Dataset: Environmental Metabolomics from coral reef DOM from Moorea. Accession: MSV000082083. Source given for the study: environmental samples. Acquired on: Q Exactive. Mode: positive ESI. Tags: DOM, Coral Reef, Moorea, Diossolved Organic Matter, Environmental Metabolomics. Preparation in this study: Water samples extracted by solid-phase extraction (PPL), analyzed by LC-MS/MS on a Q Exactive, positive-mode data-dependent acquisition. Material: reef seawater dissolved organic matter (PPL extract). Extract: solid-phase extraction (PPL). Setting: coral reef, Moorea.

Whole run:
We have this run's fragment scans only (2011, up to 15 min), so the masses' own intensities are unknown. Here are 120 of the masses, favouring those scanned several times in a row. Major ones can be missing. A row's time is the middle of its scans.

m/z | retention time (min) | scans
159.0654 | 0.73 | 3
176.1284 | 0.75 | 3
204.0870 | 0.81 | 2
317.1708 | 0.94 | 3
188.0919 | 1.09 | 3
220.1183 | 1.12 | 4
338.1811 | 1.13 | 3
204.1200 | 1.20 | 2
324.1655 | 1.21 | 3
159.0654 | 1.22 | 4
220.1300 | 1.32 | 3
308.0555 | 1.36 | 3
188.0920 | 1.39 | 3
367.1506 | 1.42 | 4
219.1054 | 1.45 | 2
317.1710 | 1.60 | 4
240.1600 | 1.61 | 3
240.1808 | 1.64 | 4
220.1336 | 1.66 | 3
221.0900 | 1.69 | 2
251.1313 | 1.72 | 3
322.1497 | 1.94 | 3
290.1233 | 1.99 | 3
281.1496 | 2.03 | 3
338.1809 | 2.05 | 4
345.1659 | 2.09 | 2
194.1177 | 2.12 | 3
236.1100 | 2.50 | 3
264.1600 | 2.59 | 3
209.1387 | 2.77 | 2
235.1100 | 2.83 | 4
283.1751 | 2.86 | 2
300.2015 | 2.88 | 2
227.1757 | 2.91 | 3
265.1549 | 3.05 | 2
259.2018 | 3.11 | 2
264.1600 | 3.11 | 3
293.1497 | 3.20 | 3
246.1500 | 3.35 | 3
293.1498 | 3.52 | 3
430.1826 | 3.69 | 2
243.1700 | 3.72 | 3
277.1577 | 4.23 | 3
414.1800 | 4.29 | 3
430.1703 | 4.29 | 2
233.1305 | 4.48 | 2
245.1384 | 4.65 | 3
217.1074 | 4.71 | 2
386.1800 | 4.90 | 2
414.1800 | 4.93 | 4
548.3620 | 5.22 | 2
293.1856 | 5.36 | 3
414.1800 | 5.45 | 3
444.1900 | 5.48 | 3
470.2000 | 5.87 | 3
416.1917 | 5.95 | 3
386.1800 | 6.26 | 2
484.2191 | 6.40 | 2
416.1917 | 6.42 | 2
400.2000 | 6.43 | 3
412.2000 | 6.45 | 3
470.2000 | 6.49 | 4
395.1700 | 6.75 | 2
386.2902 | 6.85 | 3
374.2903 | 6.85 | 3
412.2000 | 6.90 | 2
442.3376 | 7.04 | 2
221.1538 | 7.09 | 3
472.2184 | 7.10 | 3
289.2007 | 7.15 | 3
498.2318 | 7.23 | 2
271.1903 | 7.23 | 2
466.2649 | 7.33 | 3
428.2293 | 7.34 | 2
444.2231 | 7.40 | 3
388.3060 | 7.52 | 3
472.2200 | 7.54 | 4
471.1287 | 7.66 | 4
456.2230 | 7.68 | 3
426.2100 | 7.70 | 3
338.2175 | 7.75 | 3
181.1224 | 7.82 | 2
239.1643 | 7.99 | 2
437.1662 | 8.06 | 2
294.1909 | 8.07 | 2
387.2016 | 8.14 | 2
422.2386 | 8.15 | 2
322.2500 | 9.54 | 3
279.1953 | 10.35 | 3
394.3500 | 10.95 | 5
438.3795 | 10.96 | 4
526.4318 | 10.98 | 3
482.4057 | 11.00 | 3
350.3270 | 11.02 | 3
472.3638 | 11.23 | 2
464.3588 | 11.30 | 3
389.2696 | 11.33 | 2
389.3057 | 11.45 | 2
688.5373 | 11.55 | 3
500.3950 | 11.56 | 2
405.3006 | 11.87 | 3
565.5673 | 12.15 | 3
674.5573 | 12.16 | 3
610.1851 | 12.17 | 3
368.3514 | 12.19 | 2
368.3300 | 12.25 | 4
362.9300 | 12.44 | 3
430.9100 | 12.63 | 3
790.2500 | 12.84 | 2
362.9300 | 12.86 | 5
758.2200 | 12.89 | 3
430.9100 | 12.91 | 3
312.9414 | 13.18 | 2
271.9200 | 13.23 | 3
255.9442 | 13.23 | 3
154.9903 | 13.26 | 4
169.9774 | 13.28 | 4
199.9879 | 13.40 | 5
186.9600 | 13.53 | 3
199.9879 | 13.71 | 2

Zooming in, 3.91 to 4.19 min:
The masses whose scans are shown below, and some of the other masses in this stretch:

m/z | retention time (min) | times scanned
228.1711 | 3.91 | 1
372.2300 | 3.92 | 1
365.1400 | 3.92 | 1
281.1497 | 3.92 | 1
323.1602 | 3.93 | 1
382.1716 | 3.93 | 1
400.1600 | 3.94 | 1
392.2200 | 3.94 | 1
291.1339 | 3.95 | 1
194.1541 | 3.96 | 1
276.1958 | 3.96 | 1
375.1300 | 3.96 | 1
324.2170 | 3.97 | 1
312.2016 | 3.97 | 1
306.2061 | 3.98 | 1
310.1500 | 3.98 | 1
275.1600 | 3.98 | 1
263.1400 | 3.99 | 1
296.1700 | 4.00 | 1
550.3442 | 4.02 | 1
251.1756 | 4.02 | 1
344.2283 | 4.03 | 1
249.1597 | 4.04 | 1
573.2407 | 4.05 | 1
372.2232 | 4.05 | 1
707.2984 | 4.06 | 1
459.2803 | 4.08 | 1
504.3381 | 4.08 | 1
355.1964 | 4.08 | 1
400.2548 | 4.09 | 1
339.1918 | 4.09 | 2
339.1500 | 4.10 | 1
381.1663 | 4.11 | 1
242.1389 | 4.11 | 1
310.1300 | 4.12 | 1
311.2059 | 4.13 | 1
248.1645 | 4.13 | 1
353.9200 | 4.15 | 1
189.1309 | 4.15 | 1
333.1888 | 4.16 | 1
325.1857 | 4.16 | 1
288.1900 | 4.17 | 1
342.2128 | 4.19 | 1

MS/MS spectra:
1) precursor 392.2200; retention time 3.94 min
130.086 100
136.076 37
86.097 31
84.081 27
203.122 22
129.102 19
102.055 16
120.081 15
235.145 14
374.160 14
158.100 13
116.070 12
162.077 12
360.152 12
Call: Low-mass fragments fit 162.077 C6H12NO4+, 136.076 C8H10NO+, 130.086 C6H12NO2+, 129.102 C6H13N2O+, 120.081 C8H10N+, 116.070 C5H10NO2+, 102.055 C4H8NO2+, 86.097 C5H12N+, 84.081 C5H10N+. Possible markers: 136.076 (tyrosine immonium), 120.081 (phenylalanine immonium), 86.097 (leucine or isoleucine immonium).

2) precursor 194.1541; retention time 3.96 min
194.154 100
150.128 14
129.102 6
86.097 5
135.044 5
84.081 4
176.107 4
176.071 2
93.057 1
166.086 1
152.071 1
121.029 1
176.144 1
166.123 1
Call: Ion formula C12H20NO+; adduct and structure open. Confidence 0.91.
Structure candidates for C12H19NO [M+H]+, most likely first: 1-(4-methyl-4-azatricyclo[5.2.1.02,6]decan-3-yl)ethanone, CC(=O)C1C2C3CCC(C3)C2CN1C, p=14%; 1-(3-methyl-3-azatricyclo[5.2.1.02,6]decan-4-yl)ethanone, CC(=O)C1CC2C3CCC(C3)C2N1C, p=4%; other, p=82%
Assigned peaks: 84.081 C5H10N+; 86.097 C5H12N+; 150.128 C10H16N+ (loss of C2H4O); 166.123 C10H16NO+ (loss of C2H4); 176.144 C12H18N+ (loss of H2O); 194.154 C12H20NO+ precursor

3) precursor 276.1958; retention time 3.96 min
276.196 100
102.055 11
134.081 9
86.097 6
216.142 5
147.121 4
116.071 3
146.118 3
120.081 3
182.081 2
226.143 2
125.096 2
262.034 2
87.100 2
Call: Best ion formula, uncertain: C17H26NO2+.

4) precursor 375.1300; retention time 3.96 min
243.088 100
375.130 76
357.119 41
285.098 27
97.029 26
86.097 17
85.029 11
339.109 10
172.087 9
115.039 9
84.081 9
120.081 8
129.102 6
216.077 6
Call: Likely formula C17H18N4O6 ([M+H]+, ion C17H19N4O6+). Confidence 0.95.
Assigned peaks: 84.081 C5H10N+; 85.029 C4H5O2+; 86.097 C5H12N+; 97.029 C5H5O2+; 115.039 C5H7O3+; 120.081 C8H10N+; 129.102 C6H13N2O+; 172.087 C10H10N3+; 216.077 C11H10N3O2+; 243.088 C12H11N4O2+; 285.098 C14H13N4O3+ (loss of C3H6O3); 339.109 C17H15N4O4+ (loss of 2 H2O); 357.119 C17H17N4O5+ (loss of H2O); 375.130 C17H19N4O6+ precursor

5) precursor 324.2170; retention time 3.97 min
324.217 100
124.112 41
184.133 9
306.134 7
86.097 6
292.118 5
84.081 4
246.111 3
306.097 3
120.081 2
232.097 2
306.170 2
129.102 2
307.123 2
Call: Likely formula C18H29NO4 ([M+H]+, ion C18H30NO4+). Confidence 0.84.
Assigned peaks: 84.081 C5H10N+; 86.097 C5H12N+; 120.081 C8H10N+; 124.112 C8H14N+; 184.133 C10H18NO2+; 324.217 C18H30NO4+ precursor

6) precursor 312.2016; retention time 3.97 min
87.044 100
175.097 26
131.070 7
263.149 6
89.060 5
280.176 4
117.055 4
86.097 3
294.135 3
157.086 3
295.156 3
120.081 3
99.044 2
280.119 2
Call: Likely formula C13H26O7 ([M+NH4]+, ion C13H30NO7+). Confidence 0.89.
Assigned peaks: 87.044 C4H7O2+; 89.060 C4H9O2+; 131.070 C6H11O3+; 263.149 C12H23O6+

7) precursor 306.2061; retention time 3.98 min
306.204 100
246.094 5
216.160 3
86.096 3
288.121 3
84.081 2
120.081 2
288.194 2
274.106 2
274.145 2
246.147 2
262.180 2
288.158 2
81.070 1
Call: Comes out with scan 5, and the two masses fit one molecule, C18H29NO4, as [M+H]+ there and [M+H-H2O]+ here. From this scan alone: Low-mass fragments fit 120.081 C8H10N+, 86.096 C5H12N+, 84.081 C5H10N+, 81.070 C6H9+. Possible markers: 120.081 (phenylalanine immonium), 86.096 (leucine or isoleucine immonium), 84.081 (lysine or pipecolate immonium).

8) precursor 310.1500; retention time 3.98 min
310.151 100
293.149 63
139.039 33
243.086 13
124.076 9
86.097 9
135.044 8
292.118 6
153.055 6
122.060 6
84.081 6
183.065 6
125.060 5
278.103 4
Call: Likely formula C12H20O8 ([M+NH4]+, ion C12H24NO8+). Confidence 0.90.
Assigned peaks: 125.060 C7H9O2+; 135.044 C8H7O2+; 139.039 C7H7O3+; 153.055 C8H9O3+; 183.065 C9H11O4+; 243.086 C11H15O6+; 310.151 C12H24NO8+ precursor

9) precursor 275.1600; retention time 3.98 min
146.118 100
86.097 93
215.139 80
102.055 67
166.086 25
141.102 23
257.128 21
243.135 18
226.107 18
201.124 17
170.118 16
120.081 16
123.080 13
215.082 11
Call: Likely formula C12H22N2O5 ([M+H]+, ion C12H23N2O5+). Confidence 0.96. Class: Carboxylic acids and derivatives.
Assigned peaks: 86.097 C5H12N+; 102.055 C4H8NO2+; 120.081 C8H10N+; 123.080 C8H11O+; 141.102 C7H13N2O+; 146.118 C7H16NO2+; 166.086 C9H12NO2+; 170.118 C9H16NO2+; 201.124 C9H17N2O3+ (loss of C3H6O2); 215.139 C10H19N2O3+ (loss of C2H4O2); 226.107 C11H16NO4+

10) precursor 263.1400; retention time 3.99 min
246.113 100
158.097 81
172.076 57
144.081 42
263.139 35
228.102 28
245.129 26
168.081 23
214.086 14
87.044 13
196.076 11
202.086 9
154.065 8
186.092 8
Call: Ion formula C14H19N2O3+; adduct and structure open. Confidence 1.00.
Assigned peaks: 87.044 C4H7O2+; 144.081 C10H10N+; 154.065 C11H8N+; 158.097 C11H12N+; 168.081 C12H10N+; 172.076 C11H10NO+ (loss of C3H9NO2); 186.092 C12H12NO+ (loss of C2H7NO2); 196.076 C13H10NO+; 202.086 C12H12NO2+ (loss of C2H7NO); 214.086 C13H12NO2+; 228.102 C14H14NO2+ (loss of H2O + NH3); 245.129 C14H17N2O2+ (loss of H2O); 246.113 C14H16NO3+ (loss of NH3); 263.139 C14H19N2O3+ precursor

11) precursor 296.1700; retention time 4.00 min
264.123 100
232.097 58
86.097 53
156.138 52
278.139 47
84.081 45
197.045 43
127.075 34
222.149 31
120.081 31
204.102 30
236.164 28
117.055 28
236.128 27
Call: Low-mass fragments fit 156.138 C9H18NO+, 117.055 C5H9O3+, 86.097 C5H12N+, 84.081 C5H10N+. Possible markers: 86.097 (leucine or isoleucine immonium), 84.081 (lysine or pipecolate immonium).

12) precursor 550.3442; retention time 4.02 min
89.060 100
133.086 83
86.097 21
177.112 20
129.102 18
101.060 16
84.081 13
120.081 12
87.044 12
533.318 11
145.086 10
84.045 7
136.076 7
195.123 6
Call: Best ion formula, uncertain: C23H52NO13+. Confidence 0.68.
Assigned peaks: 87.044 C4H7O2+; 89.060 C4H9O2+; 101.060 C5H9O2+; 133.086 C6H13O3+; 145.086 C7H13O3+; 177.112 C8H17O4+; 195.123 C8H19O5+; 533.318 C23H49O13+ (loss of NH3)

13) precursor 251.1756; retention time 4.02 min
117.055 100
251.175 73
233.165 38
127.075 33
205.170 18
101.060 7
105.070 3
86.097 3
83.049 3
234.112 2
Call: Ion formula C14H23N2O2+; adduct and structure open. This scan alone may not settle the call.

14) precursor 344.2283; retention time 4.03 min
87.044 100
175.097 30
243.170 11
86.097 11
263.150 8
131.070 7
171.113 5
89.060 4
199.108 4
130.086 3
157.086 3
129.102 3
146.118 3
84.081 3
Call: Best ion formula, uncertain: C14H34NO8+. Another ion of the same compound would help confirm this. Confidence 0.88.
Assigned peaks: 86.097 C5H12N+; 87.044 C4H7O2+; 131.070 C6H11O3+; 175.097 C8H15O4+; 263.150 C12H23O6+

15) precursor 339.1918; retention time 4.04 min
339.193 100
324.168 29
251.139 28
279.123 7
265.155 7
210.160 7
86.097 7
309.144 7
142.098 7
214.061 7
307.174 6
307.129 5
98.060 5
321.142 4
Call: Best ion formula, uncertain: C17H27N2O5+. Another ion of the same compound would help confirm this. Confidence 0.51.
Assigned peaks: 86.097 C5H12N+; 98.060 C5H8NO+; 251.139 C13H19N2O3+ (loss of C4H8O2); 265.155 C14H21N2O3+ (loss of C3H6O2); 279.123 C15H19O5+ (loss of C2H8N2); 309.144 C15H21N2O5+ (loss of C2H6); 324.168 C16H24N2O5+•; 339.193 C17H27N2O5+ precursor

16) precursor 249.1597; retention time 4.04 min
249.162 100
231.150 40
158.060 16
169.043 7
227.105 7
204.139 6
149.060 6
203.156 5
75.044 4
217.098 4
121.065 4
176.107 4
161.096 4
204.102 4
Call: Formula candidates: C14H21N2O2+, score 0.90. The first would be C14H20N2O2 as [M+H]+. Under C14H21N2O2+: peaks explained: 231.150 C14H19N2O+, 204.139 C13H18NO+, 204.102 C12H14NO2+, 176.107 C11H14NO+, 161.096 C11H13O+, 149.060 C9H9O2+, 121.065 C8H9O+, 75.044 C3H7O2+. Losses from the precursor: H2O to 231.150, CH3NO to 204.139.

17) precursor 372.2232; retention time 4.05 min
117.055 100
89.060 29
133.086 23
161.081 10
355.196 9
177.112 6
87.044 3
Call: [M+NH4]+ of C15H30O9, probably COC(=O)COCCOCCOCCOCCOCCOCCO. Confidence 0.73. Class: Carboxylic acids and derivatives.
Structure candidates for C15H30O9 [M+NH4]+, most likely first: COC(=O)COCCOCCOCCOCCOCCOCCO, p=73%; O=C(O)CCOCCOCCOCCOCCOCCOCCO, p=5%; other, p=22%
Assigned peaks: 89.060 C4H9O2+; 117.055 C5H9O3+; 133.086 C6H13O3+; 161.081 C7H13O4+; 177.112 C8H17O4+; 355.196 C15H31O9+ (loss of NH3)

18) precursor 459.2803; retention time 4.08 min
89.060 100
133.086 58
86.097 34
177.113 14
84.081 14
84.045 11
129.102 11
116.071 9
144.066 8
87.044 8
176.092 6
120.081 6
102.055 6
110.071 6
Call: Low-mass fragments fit 144.066 C6H10NO3+, 133.086 C6H13O3+, 129.102 C6H13N2O+, 120.081 C8H10N+, 116.071 C5H10NO2+, 110.071 C5H8N3+, 102.055 C4H8NO2+, 89.060 C4H9O2+, 87.044 C4H7O2+, 86.097 C5H12N+, 84.081 C5H10N+, 84.045 C4H6NO+. Possible markers: 133.086 (polyethylene glycol unit), 89.060 (polyethylene glycol unit), 86.097 (leucine or isoleucine immonium).

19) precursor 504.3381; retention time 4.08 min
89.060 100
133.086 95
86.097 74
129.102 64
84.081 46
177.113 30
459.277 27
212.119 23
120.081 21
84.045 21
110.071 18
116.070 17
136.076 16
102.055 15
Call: Best ion formula, uncertain: C22H50NO11+. Confidence 0.51.
Assigned peaks: 89.060 C4H9O2+; 133.086 C6H13O3+; 177.113 C8H17O4+; 212.119 C15H16O+•

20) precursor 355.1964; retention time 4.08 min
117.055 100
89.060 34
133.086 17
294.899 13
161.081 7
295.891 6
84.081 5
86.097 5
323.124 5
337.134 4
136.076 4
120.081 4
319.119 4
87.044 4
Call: Appears at about the same time as scan 17, and the two masses fit one molecule, C15H30O9, as [M+NH4]+ there and [M+H]+ here. Tentatively COC(=O)COCCOCCOCCOCCOCCOCCO or a related isomer (C15H30O9, [M+H]+). Confidence 0.51.
Structure candidates for C15H30O9 [M+H]+, most likely first: COC(=O)COCCOCCOCCOCCOCCOCCO, p=27%; other, p=73%
Assigned peaks: 89.060 C4H9O2+; 117.055 C5H9O3+; 133.086 C6H13O3+; 161.081 C7H13O4+

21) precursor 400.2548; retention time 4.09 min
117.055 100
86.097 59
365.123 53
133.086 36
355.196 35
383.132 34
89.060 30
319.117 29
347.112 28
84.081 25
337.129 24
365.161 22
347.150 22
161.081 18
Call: Ion formula C17H38NO9+; adduct and structure open. This scan alone may not settle the call.

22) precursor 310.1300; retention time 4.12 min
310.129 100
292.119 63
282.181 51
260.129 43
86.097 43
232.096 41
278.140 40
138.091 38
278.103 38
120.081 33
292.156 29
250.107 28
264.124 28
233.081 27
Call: Losses from the precursor: H2O to 292.119, CH4O to 278.103, CH2O2 to 264.124. Low-mass fragments fit 138.091 C8H12NO+, 120.081 C8H10N+, 86.097 C5H12N+. Possible markers: 120.081 (phenylalanine immonium), 86.097 (leucine or isoleucine immonium).

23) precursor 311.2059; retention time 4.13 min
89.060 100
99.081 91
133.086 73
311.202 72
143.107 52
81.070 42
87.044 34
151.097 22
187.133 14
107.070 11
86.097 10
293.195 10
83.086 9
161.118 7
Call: Losses from the precursor: H2O to 293.195. Low-mass fragments fit 161.118 C8H17O3+, 151.097 C6H15O4+, 143.107 C8H15O2+, 133.086 C6H13O3+, 107.070 C4H11O3+, 99.081 C6H11O+, 89.060 C4H9O2+, 87.044 C4H7O2+, 86.097 C5H12N+, 83.086 C6H11+, 81.070 C6H9+. Possible markers: 133.086 (polyethylene glycol unit), 89.060 (polyethylene glycol unit).

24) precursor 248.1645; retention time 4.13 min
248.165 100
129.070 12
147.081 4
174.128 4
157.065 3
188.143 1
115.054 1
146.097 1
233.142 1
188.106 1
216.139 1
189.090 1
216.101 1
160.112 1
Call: Likely formula C15H21NO2 ([M+H]+, ion C15H22NO2+). Confidence 0.74.
Assigned peaks: 115.054 C9H7+; 129.070 C10H9+; 146.097 C10H12N+; 147.081 C10H11O+; 160.112 C11H14N+ (loss of C4H8O2); 174.128 C12H16N+ (loss of C3H6O2); 188.106 C12H14NO+ (loss of C3H8O); 188.143 C13H18N+ (loss of C2H4O2); 216.139 C14H18NO+ (loss of CH4O); 248.165 C15H22NO2+ precursor

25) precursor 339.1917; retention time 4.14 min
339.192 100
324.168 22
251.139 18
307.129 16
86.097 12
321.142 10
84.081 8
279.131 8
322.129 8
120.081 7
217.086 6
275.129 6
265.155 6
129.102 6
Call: Likely metal adduct ion. Confidence 0.58.

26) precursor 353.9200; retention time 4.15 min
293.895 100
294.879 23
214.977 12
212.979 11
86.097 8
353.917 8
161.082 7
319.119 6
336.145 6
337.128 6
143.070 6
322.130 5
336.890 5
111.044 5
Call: Low-mass fragments fit 143.070 C7H11O3+, 111.044 C6H7O2+, 86.097 C5H12N+.

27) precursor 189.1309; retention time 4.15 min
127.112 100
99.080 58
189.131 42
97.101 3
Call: Likely formula C10H21OS ([M]+, ion C10H21OS+). Confidence 0.81.
Structure candidates for C10H21OS [M]+, most likely first: CCCCCC(=O)CC[S+](C)C (in silico), p=15%; other, p=85%
Assigned peaks: 99.080 C6H11O+ (loss of C4H10S); 127.112 C8H15O+ (loss of C2H6S); 189.131 C10H21OS+ precursor

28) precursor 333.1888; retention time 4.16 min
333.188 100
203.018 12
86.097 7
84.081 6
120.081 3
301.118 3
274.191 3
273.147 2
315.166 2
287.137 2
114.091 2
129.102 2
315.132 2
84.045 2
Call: Low-mass fragments fit 129.102 C6H13N2O+, 120.081 C8H10N+, 114.091 C6H12NO+, 86.097 C5H12N+, 84.081 C5H10N+, 84.045 C4H6NO+. Possible markers: 120.081 (phenylalanine immonium), 86.097 (leucine or isoleucine immonium), 84.081 (lysine or pipecolate immonium).

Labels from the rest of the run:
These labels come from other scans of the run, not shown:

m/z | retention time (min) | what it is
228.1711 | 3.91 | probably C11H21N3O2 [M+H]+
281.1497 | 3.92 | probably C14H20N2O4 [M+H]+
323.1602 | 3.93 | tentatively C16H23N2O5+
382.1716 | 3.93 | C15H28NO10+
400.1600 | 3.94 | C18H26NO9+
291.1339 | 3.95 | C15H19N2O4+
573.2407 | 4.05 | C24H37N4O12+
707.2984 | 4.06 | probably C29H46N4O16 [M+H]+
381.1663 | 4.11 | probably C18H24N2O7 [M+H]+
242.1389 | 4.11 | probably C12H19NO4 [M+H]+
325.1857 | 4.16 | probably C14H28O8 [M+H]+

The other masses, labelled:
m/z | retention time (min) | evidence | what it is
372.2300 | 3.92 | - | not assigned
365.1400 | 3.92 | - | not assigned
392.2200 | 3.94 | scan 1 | not assigned
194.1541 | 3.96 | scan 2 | C12H20NO+
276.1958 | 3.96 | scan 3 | tentatively C17H26NO2+
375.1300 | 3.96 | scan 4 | probably C17H18N4O6 [M+H]+
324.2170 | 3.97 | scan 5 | probably C18H29NO4 [M+H]+
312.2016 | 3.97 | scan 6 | probably C13H26O7 [M+NH4]+, in a PEG-type series, so probably a contaminant
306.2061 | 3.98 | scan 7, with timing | probably [M+H-H2O]+ of the molecule that gives 324.2170 (C18H29NO4)
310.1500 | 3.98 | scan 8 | probably C12H20O8 [M+NH4]+
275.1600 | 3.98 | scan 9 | probably C12H22N2O5 [M+H]+
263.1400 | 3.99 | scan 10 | C14H19N2O3+
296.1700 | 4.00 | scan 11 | not assigned
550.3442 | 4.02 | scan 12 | tentatively C23H52NO13+
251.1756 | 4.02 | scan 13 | probably C14H23N2O2+
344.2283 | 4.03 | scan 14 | tentatively C14H34NO8+, in a PEG-type series, so probably a contaminant
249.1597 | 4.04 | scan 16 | not assigned
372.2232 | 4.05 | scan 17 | likely COC(=O)COCCOCCOCCOCCOCCOCCO, C15H30O9 [M+NH4]+, usually a lab contaminant
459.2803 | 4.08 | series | likely a PEG-type polymer or detergent, in a series with steps of C2H4O
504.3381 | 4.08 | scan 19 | tentatively C22H50NO11+, in a PEG-type series, so probably a contaminant
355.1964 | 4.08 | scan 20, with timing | probably [M+H]+ of the molecule that gives 372.2232 (likely COC(=O)COCCOCCOCCOCCOCCOCCO), usually a lab contaminant
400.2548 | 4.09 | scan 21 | probably C17H38NO9+, in a PEG-type series, so probably a contaminant
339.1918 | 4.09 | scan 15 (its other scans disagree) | tentatively C17H27N2O5+
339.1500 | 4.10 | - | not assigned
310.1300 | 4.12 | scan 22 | not assigned
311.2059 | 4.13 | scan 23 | not assigned
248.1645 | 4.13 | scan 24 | probably C15H21NO2 [M+H]+
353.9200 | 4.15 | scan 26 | not assigned
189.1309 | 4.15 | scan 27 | probably C10H21OS [M]+
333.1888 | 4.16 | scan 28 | not assigned
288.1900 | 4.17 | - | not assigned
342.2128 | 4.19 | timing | probably [M+NH4]+ of the molecule that gives 325.1857 (C14H28O8)

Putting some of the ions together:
- At 3.97 min, 2 masses probably come from one molecule, C18H29NO4: 324.2170 [M+H]+ and 306.2061 [M+H-H2O]+.
- At 4.05 min, 2 masses probably come from one molecule, likely COC(=O)COCCOCCOCCOCCOCCOCCO (C15H30O9), usually a lab contaminant: 372.2232 [M+NH4]+ and 355.1964 [M+H]+.
- At 4.16 min, 2 masses probably come from one molecule, C14H28O8: 325.1857 [M+H]+ and 342.2128 [M+NH4]+.